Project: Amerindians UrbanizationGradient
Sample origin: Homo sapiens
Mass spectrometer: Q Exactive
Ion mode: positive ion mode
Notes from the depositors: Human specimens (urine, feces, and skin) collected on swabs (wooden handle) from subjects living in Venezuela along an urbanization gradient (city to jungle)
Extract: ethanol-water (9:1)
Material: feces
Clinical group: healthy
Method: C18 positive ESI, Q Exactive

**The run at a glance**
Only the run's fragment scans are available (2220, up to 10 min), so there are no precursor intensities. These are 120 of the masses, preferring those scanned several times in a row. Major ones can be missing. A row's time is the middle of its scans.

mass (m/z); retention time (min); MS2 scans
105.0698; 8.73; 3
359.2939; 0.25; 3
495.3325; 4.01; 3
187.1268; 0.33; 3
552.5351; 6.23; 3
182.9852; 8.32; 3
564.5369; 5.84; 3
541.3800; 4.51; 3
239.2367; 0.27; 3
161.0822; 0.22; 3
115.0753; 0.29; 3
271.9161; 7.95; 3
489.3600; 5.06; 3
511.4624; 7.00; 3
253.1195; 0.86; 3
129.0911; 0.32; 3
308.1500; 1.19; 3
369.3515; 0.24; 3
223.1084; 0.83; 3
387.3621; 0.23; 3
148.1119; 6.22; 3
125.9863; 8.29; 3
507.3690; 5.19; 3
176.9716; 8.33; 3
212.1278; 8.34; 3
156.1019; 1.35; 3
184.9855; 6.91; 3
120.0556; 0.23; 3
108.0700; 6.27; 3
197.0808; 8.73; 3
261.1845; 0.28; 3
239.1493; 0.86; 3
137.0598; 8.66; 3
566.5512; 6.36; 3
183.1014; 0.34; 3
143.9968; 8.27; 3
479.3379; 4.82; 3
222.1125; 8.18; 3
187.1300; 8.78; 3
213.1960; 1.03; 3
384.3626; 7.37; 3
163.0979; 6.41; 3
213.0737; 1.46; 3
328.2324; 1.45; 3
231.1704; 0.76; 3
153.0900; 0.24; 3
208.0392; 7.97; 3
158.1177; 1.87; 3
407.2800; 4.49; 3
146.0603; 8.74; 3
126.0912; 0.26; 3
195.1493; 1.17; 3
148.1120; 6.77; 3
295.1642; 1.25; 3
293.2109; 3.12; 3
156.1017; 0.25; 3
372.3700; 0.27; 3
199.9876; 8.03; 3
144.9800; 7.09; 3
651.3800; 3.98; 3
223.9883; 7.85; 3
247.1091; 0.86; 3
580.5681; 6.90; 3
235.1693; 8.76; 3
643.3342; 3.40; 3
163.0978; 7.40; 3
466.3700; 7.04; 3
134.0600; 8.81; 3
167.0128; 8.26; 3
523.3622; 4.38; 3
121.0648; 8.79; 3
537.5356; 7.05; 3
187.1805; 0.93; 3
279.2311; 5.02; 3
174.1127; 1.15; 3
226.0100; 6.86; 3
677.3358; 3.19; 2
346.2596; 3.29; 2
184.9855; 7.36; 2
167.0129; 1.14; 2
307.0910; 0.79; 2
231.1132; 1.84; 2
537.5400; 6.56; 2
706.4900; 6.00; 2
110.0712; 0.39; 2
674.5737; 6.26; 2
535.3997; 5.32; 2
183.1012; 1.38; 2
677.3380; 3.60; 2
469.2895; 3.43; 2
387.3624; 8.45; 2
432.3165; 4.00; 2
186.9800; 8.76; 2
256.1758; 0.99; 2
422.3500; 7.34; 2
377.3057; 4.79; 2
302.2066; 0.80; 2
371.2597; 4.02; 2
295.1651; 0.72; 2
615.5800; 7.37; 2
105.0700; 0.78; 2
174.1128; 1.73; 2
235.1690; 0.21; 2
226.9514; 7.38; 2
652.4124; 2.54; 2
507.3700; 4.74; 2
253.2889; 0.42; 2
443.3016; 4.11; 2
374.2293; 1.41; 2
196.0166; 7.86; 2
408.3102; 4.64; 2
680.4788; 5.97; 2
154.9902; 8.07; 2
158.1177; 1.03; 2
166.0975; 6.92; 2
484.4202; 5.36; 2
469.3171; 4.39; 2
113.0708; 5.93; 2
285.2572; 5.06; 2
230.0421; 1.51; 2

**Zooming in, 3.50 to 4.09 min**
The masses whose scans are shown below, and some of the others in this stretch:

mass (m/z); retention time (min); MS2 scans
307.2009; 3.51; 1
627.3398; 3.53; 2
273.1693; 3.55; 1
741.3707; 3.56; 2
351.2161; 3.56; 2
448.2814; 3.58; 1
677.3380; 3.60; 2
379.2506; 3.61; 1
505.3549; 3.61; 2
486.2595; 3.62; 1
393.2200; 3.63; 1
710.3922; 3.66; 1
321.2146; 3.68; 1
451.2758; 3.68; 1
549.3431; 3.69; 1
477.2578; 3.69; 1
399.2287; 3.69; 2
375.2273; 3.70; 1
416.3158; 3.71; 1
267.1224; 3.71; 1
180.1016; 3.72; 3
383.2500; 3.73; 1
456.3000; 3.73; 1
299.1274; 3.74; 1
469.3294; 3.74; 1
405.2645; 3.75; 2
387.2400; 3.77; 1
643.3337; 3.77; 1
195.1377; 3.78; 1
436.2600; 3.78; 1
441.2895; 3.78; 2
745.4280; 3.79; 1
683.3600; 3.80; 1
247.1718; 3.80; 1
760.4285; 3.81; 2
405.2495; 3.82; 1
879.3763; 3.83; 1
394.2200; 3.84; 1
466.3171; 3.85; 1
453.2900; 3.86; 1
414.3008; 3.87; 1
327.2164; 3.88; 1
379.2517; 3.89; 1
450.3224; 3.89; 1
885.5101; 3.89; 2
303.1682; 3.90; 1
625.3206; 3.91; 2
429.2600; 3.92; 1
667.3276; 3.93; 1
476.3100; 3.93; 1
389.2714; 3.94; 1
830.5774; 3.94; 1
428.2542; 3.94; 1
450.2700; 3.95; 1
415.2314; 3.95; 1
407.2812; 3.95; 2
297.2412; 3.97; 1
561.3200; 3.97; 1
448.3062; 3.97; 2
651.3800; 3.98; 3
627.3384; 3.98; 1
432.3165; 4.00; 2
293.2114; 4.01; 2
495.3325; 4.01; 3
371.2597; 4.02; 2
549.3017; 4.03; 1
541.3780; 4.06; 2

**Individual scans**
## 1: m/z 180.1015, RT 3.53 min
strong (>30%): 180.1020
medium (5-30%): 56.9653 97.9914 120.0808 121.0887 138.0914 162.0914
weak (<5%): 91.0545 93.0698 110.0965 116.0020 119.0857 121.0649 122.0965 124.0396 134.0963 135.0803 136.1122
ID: Composition C10H14NO2+; not identified further. May be an in-source fragment. Confidence 0.99.
Assigned peaks:
  91.0545 C7H7+ (loss of C3H7NO2)
  93.0698 C7H9+ (loss of C3H5NO2)
  110.0965 C7H12N+ (loss of C3H2O2)
  119.0857 C9H11+ (loss of CH3NO2)
  120.0808 C8H10N+ (loss of C2H4O2)
  121.0649 C8H9O+ (loss of C2H5NO)
  122.0965 C8H12N+ (loss of C2H2O2)
  124.0396 C6H6NO2+ (loss of C4H8)
  134.0963 C9H12N+ (loss of CH2O2)
  135.0803 C9H11O+ (loss of CH3NO)
  136.1122 C9H14N+ (loss of CO2)
  138.0914 C8H12NO+ (loss of C2H2O)
  162.0914 C10H12NO+ (loss of H2O)
  180.1020 C10H14NO2+ precursor

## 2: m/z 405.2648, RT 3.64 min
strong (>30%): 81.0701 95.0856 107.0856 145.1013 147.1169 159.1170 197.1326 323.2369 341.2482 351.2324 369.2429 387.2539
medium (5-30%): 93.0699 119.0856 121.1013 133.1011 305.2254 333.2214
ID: Ion C24H37O5+, likely [M+H]+ of C24H36O5; structure open. Confidence 0.91. Likely class: Steroids and steroid derivatives.
Assigned peaks:
  81.0701 C6H9+
  93.0699 C7H9+
  95.0856 C7H11+
  107.0856 C8H11+
  119.0856 C9H11+
  133.1011 C10H13+
  145.1013 C11H13+
  147.1169 C11H15+
  159.1170 C12H15+
  197.1326 C15H17+
  305.2254 C23H29+
  323.2369 C23H31O+
  333.2214 C24H29O+
  341.2482 C23H33O2+ (loss of CH2O2 + H2O)
  351.2324 C24H31O2+ (loss of 3 H2O)
  369.2429 C24H33O3+ (loss of 2 H2O)
  387.2539 C24H35O4+ (loss of H2O)

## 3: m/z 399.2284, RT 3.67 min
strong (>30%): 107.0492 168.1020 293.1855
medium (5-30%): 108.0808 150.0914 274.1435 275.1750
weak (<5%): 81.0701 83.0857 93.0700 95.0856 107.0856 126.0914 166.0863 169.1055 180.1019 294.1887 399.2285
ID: Ion C23H31N2O4+, likely [M+H]+ of C23H30N2O4; structure open. Confidence 0.84.
Assigned peaks:
  107.0492 C7H7O+
  108.0808 C7H10N+
  126.0914 C7H12NO+
  150.0914 C9H12NO+
  168.1020 C9H14NO2+
  274.1435 C16H20NO3+ (loss of C7H11NO)
  275.1750 C16H23N2O2+ (loss of C7H8O2)
  293.1855 C16H25N2O3+ (loss of C7H6O)
  399.2285 C23H31N2O4+ precursor

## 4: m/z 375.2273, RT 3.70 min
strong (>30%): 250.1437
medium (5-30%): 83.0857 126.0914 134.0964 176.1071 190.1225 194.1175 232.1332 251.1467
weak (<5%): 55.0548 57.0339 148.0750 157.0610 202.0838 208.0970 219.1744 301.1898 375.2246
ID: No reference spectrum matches. Ranked ion formulas (unconfirmed): C21H31N2O4+, score 0.40. Small ions: 134.0964 C9H12N+, 83.0857 C6H11+.

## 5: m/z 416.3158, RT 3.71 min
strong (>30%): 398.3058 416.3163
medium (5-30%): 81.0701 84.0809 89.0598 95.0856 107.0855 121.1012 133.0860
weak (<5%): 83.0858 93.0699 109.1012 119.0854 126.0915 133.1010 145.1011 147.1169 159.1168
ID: Ion C26H42NO3+, likely [M+H]+ of C26H41NO3; structure open. Confidence 0.82.
Assigned peaks:
  81.0701 C6H9+
  83.0858 C6H11+
  84.0809 C5H10N+
  93.0699 C7H9+
  95.0856 C7H11+
  107.0855 C8H11+
  109.1012 C8H13+
  119.0854 C9H11+
  126.0915 C7H12NO+
  133.1010 C10H13+
  145.1011 C11H13+
  147.1169 C11H15+
  159.1168 C12H15+
  398.3058 C26H40NO2+ (loss of H2O)
  416.3163 C26H42NO3+ precursor

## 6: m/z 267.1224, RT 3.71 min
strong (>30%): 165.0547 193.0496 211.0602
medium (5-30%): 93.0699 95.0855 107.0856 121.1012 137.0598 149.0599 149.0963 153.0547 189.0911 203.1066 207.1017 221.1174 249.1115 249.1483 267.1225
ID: Composition C14H19O5+; not identified further. Confidence 1.00.
Assigned peaks:
  93.0699 C7H9+ (loss of C7H10O5)
  95.0855 C7H11+ (loss of C7H8O5)
  107.0856 C8H11+ (loss of C6H8O5)
  137.0598 C8H9O2+ (loss of C6H10O3)
  149.0599 C9H9O2+ (loss of C5H10O3)
  149.0963 C10H13O+ (loss of C4H6O4)
  153.0547 C8H9O3+ (loss of C6H10O2)
  165.0547 C9H9O3+ (loss of C5H10O2)
  189.0911 C12H13O2+ (loss of C2H6O3)
  193.0496 C10H9O4+ (loss of C4H10O)
  203.1066 C13H15O2+ (loss of CH2O2 + H2O)
  207.1017 C12H15O3+ (loss of C2H4O2)
  211.0602 C10H11O5+ (loss of C4H8)
  221.1174 C13H17O3+ (loss of CH2O2)
  249.1115 C14H17O4+ (loss of H2O)
  267.1225 C14H19O5+ precursor

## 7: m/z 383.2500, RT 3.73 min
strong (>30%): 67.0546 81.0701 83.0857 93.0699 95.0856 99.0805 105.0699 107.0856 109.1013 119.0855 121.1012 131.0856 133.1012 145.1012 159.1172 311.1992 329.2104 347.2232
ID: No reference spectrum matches. No confident formula. Small ions: 159.1172 C12H15+, 145.1012 C11H13+, 133.1012 C10H13+, 131.0856 C10H11+, 119.0855 C9H11+, 109.1013 C8H13+, 107.0856 C8H11+, 105.0699 C8H9+, 95.0856 C7H11+, 93.0699 C7H9+, 83.0857 C6H11+, 81.0701 C6H9+, 67.0546 C5H7+.

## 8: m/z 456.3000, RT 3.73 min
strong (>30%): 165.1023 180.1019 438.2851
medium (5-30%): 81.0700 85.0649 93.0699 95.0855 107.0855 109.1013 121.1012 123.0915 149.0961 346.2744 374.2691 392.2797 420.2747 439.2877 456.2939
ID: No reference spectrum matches. No confident formula. Small ions: 123.0915 C7H11N2+, 109.1013 C8H13+, 107.0855 C8H11+, 95.0855 C7H11+, 93.0699 C7H9+, 81.0700 C6H9+.

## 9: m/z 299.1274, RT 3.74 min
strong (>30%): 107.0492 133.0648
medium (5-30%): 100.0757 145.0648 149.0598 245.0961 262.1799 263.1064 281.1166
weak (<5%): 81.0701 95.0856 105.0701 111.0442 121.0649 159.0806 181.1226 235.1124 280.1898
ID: [M+H]+ of C18H18O4. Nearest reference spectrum Enterolactone, O=C1OCC(Cc2cccc(O)c2)C1Cc1cccc(O)c1; the fit is partial, so an isomer is as likely.
Assigned peaks:
  105.0701 C8H9+ (loss of C10H10O4)
  107.0492 C7H7O+ (loss of C11H12O3)
  121.0649 C8H9O+ (loss of C10H10O3)
  133.0648 C9H9O+ (loss of C9H10O3)
  145.0648 C10H9O+ (loss of C8H10O3)
  149.0598 C9H9O2+ (loss of C9H10O2)
  159.0806 C11H11O+ (loss of C7H8O3)
  235.1124 C17H15O+ (loss of CH2O2 + H2O)
  245.0961 C18H13O+ (loss of 3 H2O)
  263.1064 C18H15O2+ (loss of 2 H2O)
  281.1166 C18H17O3+ (loss of H2O)

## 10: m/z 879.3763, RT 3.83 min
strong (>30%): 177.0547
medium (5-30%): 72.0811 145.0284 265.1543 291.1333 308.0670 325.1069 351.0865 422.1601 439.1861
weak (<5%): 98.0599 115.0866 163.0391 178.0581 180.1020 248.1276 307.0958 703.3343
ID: Ion C48H55N4O12+, likely [M+H]+ of C48H54N4O12; structure open. Confidence 0.88.
Assigned peaks:
  72.0811 C4H10N+
  145.0284 C9H5O2+
  177.0547 C10H9O3+
  265.1543 C14H21N2O3+
  291.1333 C15H19N2O4+
  308.0670 C16H10N3O4+
  422.1601 C24H24NO6+
  439.1861 C24H27N2O6+

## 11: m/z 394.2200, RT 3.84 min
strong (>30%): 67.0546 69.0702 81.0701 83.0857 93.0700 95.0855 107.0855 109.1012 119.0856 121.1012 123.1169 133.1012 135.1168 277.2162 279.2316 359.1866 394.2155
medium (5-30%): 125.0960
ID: Ion C21H32NO6+, likely [M+H]+ of C21H31NO6; structure open. This scan alone may not settle the call. Confidence 0.71.
Assigned peaks:
  67.0546 C5H7+
  69.0702 C5H9+
  81.0701 C6H9+
  83.0857 C6H11+
  93.0700 C7H9+
  95.0855 C7H11+
  107.0855 C8H11+
  109.1012 C8H13+
  119.0856 C9H11+
  123.1169 C9H15+
  125.0960 C8H13O+
  133.1012 C10H13+
  135.1168 C10H15+
  277.2162 C18H29O2+ (loss of C3H3NO4)
  279.2316 C18H31O2+ (loss of C3HNO4)
  359.1866 C21H27O5+ (loss of H2O + NH3)

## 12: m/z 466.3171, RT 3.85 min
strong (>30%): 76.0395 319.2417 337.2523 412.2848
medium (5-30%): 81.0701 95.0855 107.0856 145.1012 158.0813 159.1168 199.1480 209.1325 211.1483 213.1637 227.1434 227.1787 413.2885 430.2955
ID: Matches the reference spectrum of glycocholic acid. Formula C26H43NO6, ion [M+H]+, structure CC(CCC(=O)NCC(=O)O)C1CCC2C3C(O)CC4CC(O)CCC4(C)C3CC(O)C12C.
Assigned peaks:
  76.0395 C2H6NO2+
  81.0701 C6H9+
  95.0855 C7H11+
  107.0856 C8H11+
  145.1012 C11H13+
  158.0813 C7H12NO3+ (*C(C)CCC(=O)NCC(=O)O)
  159.1168 C12H15+
  199.1480 C15H19+
  209.1325 C16H17+
  211.1483 C16H19+
  213.1637 C16H21+
  227.1434 C16H19O+
  227.1787 C17H23+
  319.2417 C24H31+
  337.2523 C24H33O+
  412.2848 C26H38NO3+ (loss of 3 H2O)
  430.2955 C26H40NO4+ (loss of 2 H2O)

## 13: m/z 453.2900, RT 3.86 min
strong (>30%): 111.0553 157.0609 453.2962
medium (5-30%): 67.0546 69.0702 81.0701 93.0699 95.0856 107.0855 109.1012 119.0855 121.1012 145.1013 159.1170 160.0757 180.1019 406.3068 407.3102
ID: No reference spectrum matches. No confident formula. Small ions: 159.1170 C12H15+, 145.1013 C11H13+, 119.0855 C9H11+, 111.0553 C5H7N2O+, 109.1012 C8H13+, 107.0855 C8H11+, 95.0856 C7H11+, 93.0699 C7H9+, 81.0701 C6H9+, 69.0702 C5H9+, 67.0546 C5H7+.

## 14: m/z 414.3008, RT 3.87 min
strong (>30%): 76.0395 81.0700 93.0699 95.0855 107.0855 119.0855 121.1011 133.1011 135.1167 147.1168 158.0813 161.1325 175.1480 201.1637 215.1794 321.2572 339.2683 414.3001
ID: Composition C26H40NO3+; not identified further. Confidence 1.00.
Assigned peaks:
  76.0395 C2H6NO2+
  81.0700 C6H9+
  93.0699 C7H9+
  95.0855 C7H11+
  107.0855 C8H11+
  119.0855 C9H11+
  133.1011 C10H13+
  135.1167 C10H15+
  147.1168 C11H15+
  158.0813 C7H12NO3+
  161.1325 C12H17+
  175.1480 C13H19+
  201.1637 C15H21+
  215.1794 C16H23+ (loss of C10H17NO3)
  321.2572 C24H33+ (loss of C2H7NO3)
  339.2683 C24H35O+ (loss of C2H5NO2)
  414.3001 C26H40NO3+ precursor

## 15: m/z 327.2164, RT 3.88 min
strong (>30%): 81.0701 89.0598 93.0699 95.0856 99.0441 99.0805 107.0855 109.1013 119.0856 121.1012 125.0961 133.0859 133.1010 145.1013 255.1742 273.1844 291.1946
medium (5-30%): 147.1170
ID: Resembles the [M+H-H2O]+ spectrum of FA 18:2;O3 (m/z 311.2217); the precursor differs by +O. Ion formula C18H31O5+. The formula is firmer than the structure.
Assigned peaks:
  81.0701 C6H9+
  93.0699 C7H9+
  95.0856 C7H11+
  99.0441 C5H7O2+
  99.0805 C6H11O+
  107.0855 C8H11+
  109.1013 C8H13+
  119.0856 C9H11+
  125.0961 C8H13O+
  133.1010 C10H13+ (loss of C8H18O5)
  145.1013 C11H13+
  147.1170 C11H15+ (loss of C7H16O5)
  255.1742 C18H23O+
  273.1844 C18H25O2+ (loss of 3 H2O)
  291.1946 C18H27O3+ (loss of 2 H2O)

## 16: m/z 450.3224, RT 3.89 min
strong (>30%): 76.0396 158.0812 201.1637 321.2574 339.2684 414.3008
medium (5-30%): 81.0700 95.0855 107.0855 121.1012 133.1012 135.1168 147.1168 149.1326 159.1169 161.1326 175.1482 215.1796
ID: Putatively Glycoursodeoxycholic acid (C26H43NO5, [M+H]+): C12C(O)CC3CC(O)CCC3(C)C1CCC1(C)C(C(C)CCC(=O)NCC(=O)O)CCC21 The spectrum does not separate it from glycodeoxycholic acid (CC(CCC(=O)NCC(=O)O)C1CCC2C3CCC4CC(O)CCC4(C)C3CC(O)C12C).
Assigned peaks:
  76.0396 C2H6NO2+
  81.0700 C6H9+
  95.0855 C7H11+
  107.0855 C8H11+
  133.1012 C10H13+
  135.1168 C10H15+
  147.1168 C11H15+
  149.1326 C11H17+
  158.0812 C7H12NO3+
  159.1169 C12H15+
  161.1326 C12H17+
  175.1482 C13H19+
  201.1637 C15H21+
  215.1796 C16H23+
  321.2574 C24H33+
  339.2684 C24H35O+
  414.3008 C26H40NO3+ (loss of 2 H2O)

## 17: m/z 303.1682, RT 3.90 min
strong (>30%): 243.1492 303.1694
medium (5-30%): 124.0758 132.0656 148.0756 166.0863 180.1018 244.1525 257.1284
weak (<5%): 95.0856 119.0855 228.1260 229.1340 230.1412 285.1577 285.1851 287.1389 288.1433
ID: [M+H]+ of C17H22N2O3; a weak lead is CCC1=C(C)C(=O)NC1=Cc1[nH]c(C)c(CCC(=O)O)c1C or something close to it. Confidence 0.51.
Ranked candidates for C17H22N2O3 [M+H]+:
  0.29 CCC1=C(C)C(=O)NC1=Cc1[nH]c(C)c(CCC(=O)O)c1C
  0.05 CCC1=C(CC)C(=Cc2[nH]cc(CCC(=O)O)c2C)NC1=O
  0.04 CCC1=C(C)C(=O)NC1=Cc1cc(C)c(CCCC(=O)O)[nH]1
  0.62 something else
Assigned peaks:
  124.0758 C7H10NO+ (loss of C10H13NO2)
  132.0656 C5H10NO3+ (loss of C12H13N)
  148.0756 C9H10NO+ (loss of C8H13NO2)
  166.0863 C9H12NO2+ (loss of C8H11NO)
  180.1018 C10H14NO2+ (loss of C7H9NO)
  243.1492 C15H19N2O+ (loss of C2H4O2)
  257.1284 C15H17N2O2+ (loss of C2H6O)
  287.1389 C16H19N2O3+ (loss of CH4)
  303.1694 C17H23N2O3+ precursor

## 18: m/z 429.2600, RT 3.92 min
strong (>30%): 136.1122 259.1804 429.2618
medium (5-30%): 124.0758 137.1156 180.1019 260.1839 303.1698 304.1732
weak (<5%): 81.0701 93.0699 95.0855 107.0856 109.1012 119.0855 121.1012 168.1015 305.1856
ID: Ion formula probably C24H38NaO5+. This scan alone may not settle the call. Some main peaks are unassigned, so the spectrum may be mixed.

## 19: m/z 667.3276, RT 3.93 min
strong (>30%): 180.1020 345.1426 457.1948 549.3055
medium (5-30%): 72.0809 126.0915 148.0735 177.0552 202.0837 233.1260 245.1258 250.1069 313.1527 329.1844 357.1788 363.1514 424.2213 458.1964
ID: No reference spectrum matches. No confident formula. Small ions: 72.0809 C4H10N+.

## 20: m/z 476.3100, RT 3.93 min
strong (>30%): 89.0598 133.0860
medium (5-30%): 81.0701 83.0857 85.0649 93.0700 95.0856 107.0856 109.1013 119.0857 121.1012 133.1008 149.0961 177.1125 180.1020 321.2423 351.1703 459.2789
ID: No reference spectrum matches. Ranked ion formulas (unconfirmed): C22H48NNaO6P+, score 0.09. Small ions: 133.1008 C10H13+, 119.0857 C9H11+, 109.1013 C8H13+, 107.0856 C8H11+, 95.0856 C7H11+, 93.0700 C7H9+, 89.0598 C4H9O2+, 83.0857 C6H11+, 81.0701 C6H9+.

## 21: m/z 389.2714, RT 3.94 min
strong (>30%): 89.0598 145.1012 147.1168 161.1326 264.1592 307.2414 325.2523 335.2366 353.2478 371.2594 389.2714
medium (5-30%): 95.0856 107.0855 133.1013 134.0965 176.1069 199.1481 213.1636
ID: Composition C24H37O4+; not identified further. This scan alone may not settle the call. Confidence 0.91.
Assigned peaks:
  95.0856 C7H11+
  107.0855 C8H11+
  133.1013 C10H13+
  145.1012 C11H13+
  147.1168 C11H15+
  161.1326 C12H17+
  199.1481 C15H19+ (loss of C9H18O4)
  213.1636 C16H21+ (loss of C8H16O4)
  307.2414 C23H31+
  325.2523 C23H33O+ (loss of CH2O2 + H2O)
  335.2366 C24H31O+ (loss of 3 H2O)
  353.2478 C24H33O2+ (loss of 2 H2O)
  371.2594 C24H35O3+ (loss of H2O)
  389.2714 C24H37O4+ precursor

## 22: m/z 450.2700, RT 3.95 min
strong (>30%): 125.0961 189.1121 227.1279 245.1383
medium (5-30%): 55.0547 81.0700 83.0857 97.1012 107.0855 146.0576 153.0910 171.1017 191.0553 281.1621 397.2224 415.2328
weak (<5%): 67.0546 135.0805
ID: Ion formula probably C21H40NO9+.
Assigned peaks:
  55.0547 C4H7+
  67.0546 C5H7+
  81.0700 C6H9+
  83.0857 C6H11+
  97.1012 C7H13+
  107.0855 C8H11+
  125.0961 C8H13O+
  135.0805 C9H11O+
  153.0910 C9H13O2+
  171.1017 C9H15O3+
  189.1121 C9H17O4+
  191.0553 C7H11O6+
  227.1279 C12H19O4+
  245.1383 C12H21O5+
  397.2224 C21H33O7+ (loss of 2 H2O + NH3)
  415.2328 C21H35O8+ (loss of H2O + NH3)

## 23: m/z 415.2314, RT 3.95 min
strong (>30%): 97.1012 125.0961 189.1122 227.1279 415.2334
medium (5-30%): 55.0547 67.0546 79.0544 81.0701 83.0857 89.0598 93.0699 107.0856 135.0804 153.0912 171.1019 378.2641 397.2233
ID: Composition C21H35O8+; not identified further. Confidence 0.94.
Assigned peaks:
  55.0547 C4H7+
  67.0546 C5H7+
  79.0544 C6H7+
  81.0701 C6H9+
  83.0857 C6H11+
  89.0598 C4H9O2+
  93.0699 C7H9+
  97.1012 C7H13+
  107.0856 C8H11+
  125.0961 C8H13O+
  135.0804 C9H11O+
  153.0912 C9H13O2+
  171.1019 C9H15O3+
  189.1122 C9H17O4+
  227.1279 C12H19O4+ (loss of C9H16O4)
  397.2233 C21H33O7+ (loss of H2O)
  415.2334 C21H35O8+ precursor

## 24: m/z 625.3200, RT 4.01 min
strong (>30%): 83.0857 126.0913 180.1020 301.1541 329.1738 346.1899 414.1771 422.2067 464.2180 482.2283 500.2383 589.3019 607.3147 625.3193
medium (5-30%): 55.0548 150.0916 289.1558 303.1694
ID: Ion C33H45N4O8+, likely [M+H]+ of C33H44N4O8; structure open. Confidence 0.96.
Assigned peaks:
  55.0548 C4H7+
  83.0857 C6H11+
  126.0913 C7H12NO+
  150.0916 C9H12NO+
  180.1020 C10H14NO2+
  289.1558 C16H21N2O3+
  301.1541 C17H21N2O3+
  303.1694 C17H23N2O3+
  329.1738 C20H25O4+
  346.1899 C22H24N3O+
  422.2067 C24H28N3O4+
  464.2180 C26H30N3O5+ (loss of C7H15NO3)
  482.2283 C26H32N3O6+ (loss of C7H13NO2)
  500.2383 C26H34N3O7+ (loss of C7H11NO)
  589.3019 C33H41N4O6+ (loss of 2 H2O)
  607.3147 C33H43N4O7+ (loss of H2O)
  625.3193 C33H45N4O8+ precursor

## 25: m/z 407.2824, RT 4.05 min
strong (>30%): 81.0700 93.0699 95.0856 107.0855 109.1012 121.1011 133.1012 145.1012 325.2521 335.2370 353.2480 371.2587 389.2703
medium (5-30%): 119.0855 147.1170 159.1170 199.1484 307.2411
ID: [M+H]+ of C24H38O5; best candidate, uncertain: 3-alpha-7-beta-12-keto, CC(CCC(=O)O)C1CCC2C3C(O)CC4CC(O)CCC4(C)C3CC(=O)C12C. Confidence 0.64.
Ranked candidates for C24H38O5 [M+H]+:
  0.64 3-alpha-7-beta-12-keto, CC(CCC(=O)O)C1CCC2C3C(O)CC4CC(O)CCC4(C)C3CC(=O)C12C
  0.08 3alpha,12beta-Dihydroxy-11-oxo-5beta-cholan-24-oic Acid, CC(CCC(=O)O)C1CCC2C3CCC4CC(O)CCC4(C)C3C(=O)C(O)C12C
  0.06 CC(CCC(=O)O)C1CC(=O)C2C3CCC4CC(O)CCC4(C)C3CC(O)C12C
  0.05 CC(CCC(=O)O)C1CCC2C3C(=O)CC4CC(O)CCC4(C)C3C(O)CC12C
  0.17 something else
Assigned peaks:
  81.0700 C6H9+
  93.0699 C7H9+
  95.0856 C7H11+
  107.0855 C8H11+
  109.1012 C8H13+
  119.0855 C9H11+
  133.1012 C10H13+
  145.1012 C11H13+
  147.1170 C11H15+
  159.1170 C12H15+
  199.1484 C15H19+
  307.2411 C23H31+
  325.2521 C23H33O+
  335.2370 C24H31O+
  353.2480 C24H33O2+ (loss of 3 H2O)
  371.2587 C24H35O3+ (loss of 2 H2O)
  389.2703 C24H37O4+ (loss of H2O)

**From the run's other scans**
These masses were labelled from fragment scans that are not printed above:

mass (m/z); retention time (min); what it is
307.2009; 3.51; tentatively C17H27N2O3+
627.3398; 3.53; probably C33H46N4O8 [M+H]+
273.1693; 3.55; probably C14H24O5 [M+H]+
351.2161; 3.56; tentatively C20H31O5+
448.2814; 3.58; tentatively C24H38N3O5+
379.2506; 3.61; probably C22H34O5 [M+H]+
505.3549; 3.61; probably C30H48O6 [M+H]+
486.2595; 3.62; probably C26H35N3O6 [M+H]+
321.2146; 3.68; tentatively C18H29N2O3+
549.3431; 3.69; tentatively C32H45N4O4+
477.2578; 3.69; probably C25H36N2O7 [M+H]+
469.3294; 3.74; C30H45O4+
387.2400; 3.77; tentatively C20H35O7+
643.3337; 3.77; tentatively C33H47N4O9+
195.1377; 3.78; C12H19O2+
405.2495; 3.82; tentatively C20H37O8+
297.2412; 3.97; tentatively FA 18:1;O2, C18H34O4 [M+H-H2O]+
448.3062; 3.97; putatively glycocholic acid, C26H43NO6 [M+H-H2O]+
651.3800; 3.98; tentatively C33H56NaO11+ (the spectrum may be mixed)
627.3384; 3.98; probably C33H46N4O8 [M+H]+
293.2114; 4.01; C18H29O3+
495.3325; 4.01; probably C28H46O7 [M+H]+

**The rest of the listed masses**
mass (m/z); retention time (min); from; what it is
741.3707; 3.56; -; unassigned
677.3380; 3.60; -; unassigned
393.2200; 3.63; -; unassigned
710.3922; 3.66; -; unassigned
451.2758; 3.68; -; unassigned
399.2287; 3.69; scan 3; probably C23H30N2O4 [M+H]+
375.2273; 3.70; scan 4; unassigned
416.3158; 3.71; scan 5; probably C26H41NO3 [M+H]+
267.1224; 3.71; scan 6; C14H19O5+
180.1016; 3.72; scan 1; C10H14NO2+
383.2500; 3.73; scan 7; unassigned
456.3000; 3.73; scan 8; unassigned
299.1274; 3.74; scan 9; tentatively Enterolactone or an isomer, C18H18O4 [M+H]+
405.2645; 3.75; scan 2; probably C24H36O5 [M+H]+
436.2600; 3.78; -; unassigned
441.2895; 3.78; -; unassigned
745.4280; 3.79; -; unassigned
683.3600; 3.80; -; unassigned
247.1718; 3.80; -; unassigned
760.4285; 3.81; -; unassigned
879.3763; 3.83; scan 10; probably C48H54N4O12 [M+H]+
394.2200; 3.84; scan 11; probably C21H31NO6 [M+H]+
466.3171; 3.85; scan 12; putatively glycocholic acid, C26H43NO6 [M+H]+
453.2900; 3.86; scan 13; unassigned
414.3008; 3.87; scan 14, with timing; probably [M+H-2H2O]+ of the molecule that gives 450.3224 (putatively Glycoursodeoxycholic acid or an isomer)
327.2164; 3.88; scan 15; C18H31O5+
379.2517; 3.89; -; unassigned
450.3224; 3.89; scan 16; putatively Glycoursodeoxycholic acid or an isomer, C26H43NO5 [M+H]+
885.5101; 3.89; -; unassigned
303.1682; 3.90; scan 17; tentatively CCC1=C(C)C(=O)NC1=Cc1[nH]c(C)c(CCC(=O)O)c1C or an isomer, C17H22N2O3 [M+H]+
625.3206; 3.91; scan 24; probably C33H44N4O8 [M+H]+
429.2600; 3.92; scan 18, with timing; probably [M+Na]+ of the molecule that gives 407.2812 (tentatively 3-alpha-7-beta-12-keto)
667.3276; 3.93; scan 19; unassigned
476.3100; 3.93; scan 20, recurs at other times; unassigned (perhaps background, or a peak's tail)
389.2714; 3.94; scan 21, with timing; probably [M+H-H2O]+ of the molecule that gives 407.2812 (tentatively 3-alpha-7-beta-12-keto)
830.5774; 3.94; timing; probably [2M+NH4]+ of the molecule that gives 407.2812 (tentatively 3-alpha-7-beta-12-keto)
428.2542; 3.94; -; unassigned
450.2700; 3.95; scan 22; tentatively C21H40NO9+
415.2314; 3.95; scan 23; C21H35O8+
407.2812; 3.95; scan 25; tentatively 3-alpha-7-beta-12-keto, C24H38O5 [M+H]+
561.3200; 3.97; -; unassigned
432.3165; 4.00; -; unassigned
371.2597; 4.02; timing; probably [M+H-2H2O]+ of the molecule that gives 407.2812 (tentatively 3-alpha-7-beta-12-keto)
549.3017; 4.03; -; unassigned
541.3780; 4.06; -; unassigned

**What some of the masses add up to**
- At 3.89 min, 2 masses probably come from one molecule, putatively Glycoursodeoxycholic acid or an isomer (C26H43NO5): 450.3224 [M+H]+ and 414.3008 [M+H-2H2O]+.
- At 3.95 min, 5 masses probably come from one molecule, tentatively 3-alpha-7-beta-12-keto (C24H38O5): 407.2812 [M+H]+, 429.2600 [M+Na]+, 389.2714 [M+H-H2O]+, 371.2597 [M+H-2H2O]+ and 830.5774 [2M+NH4]+.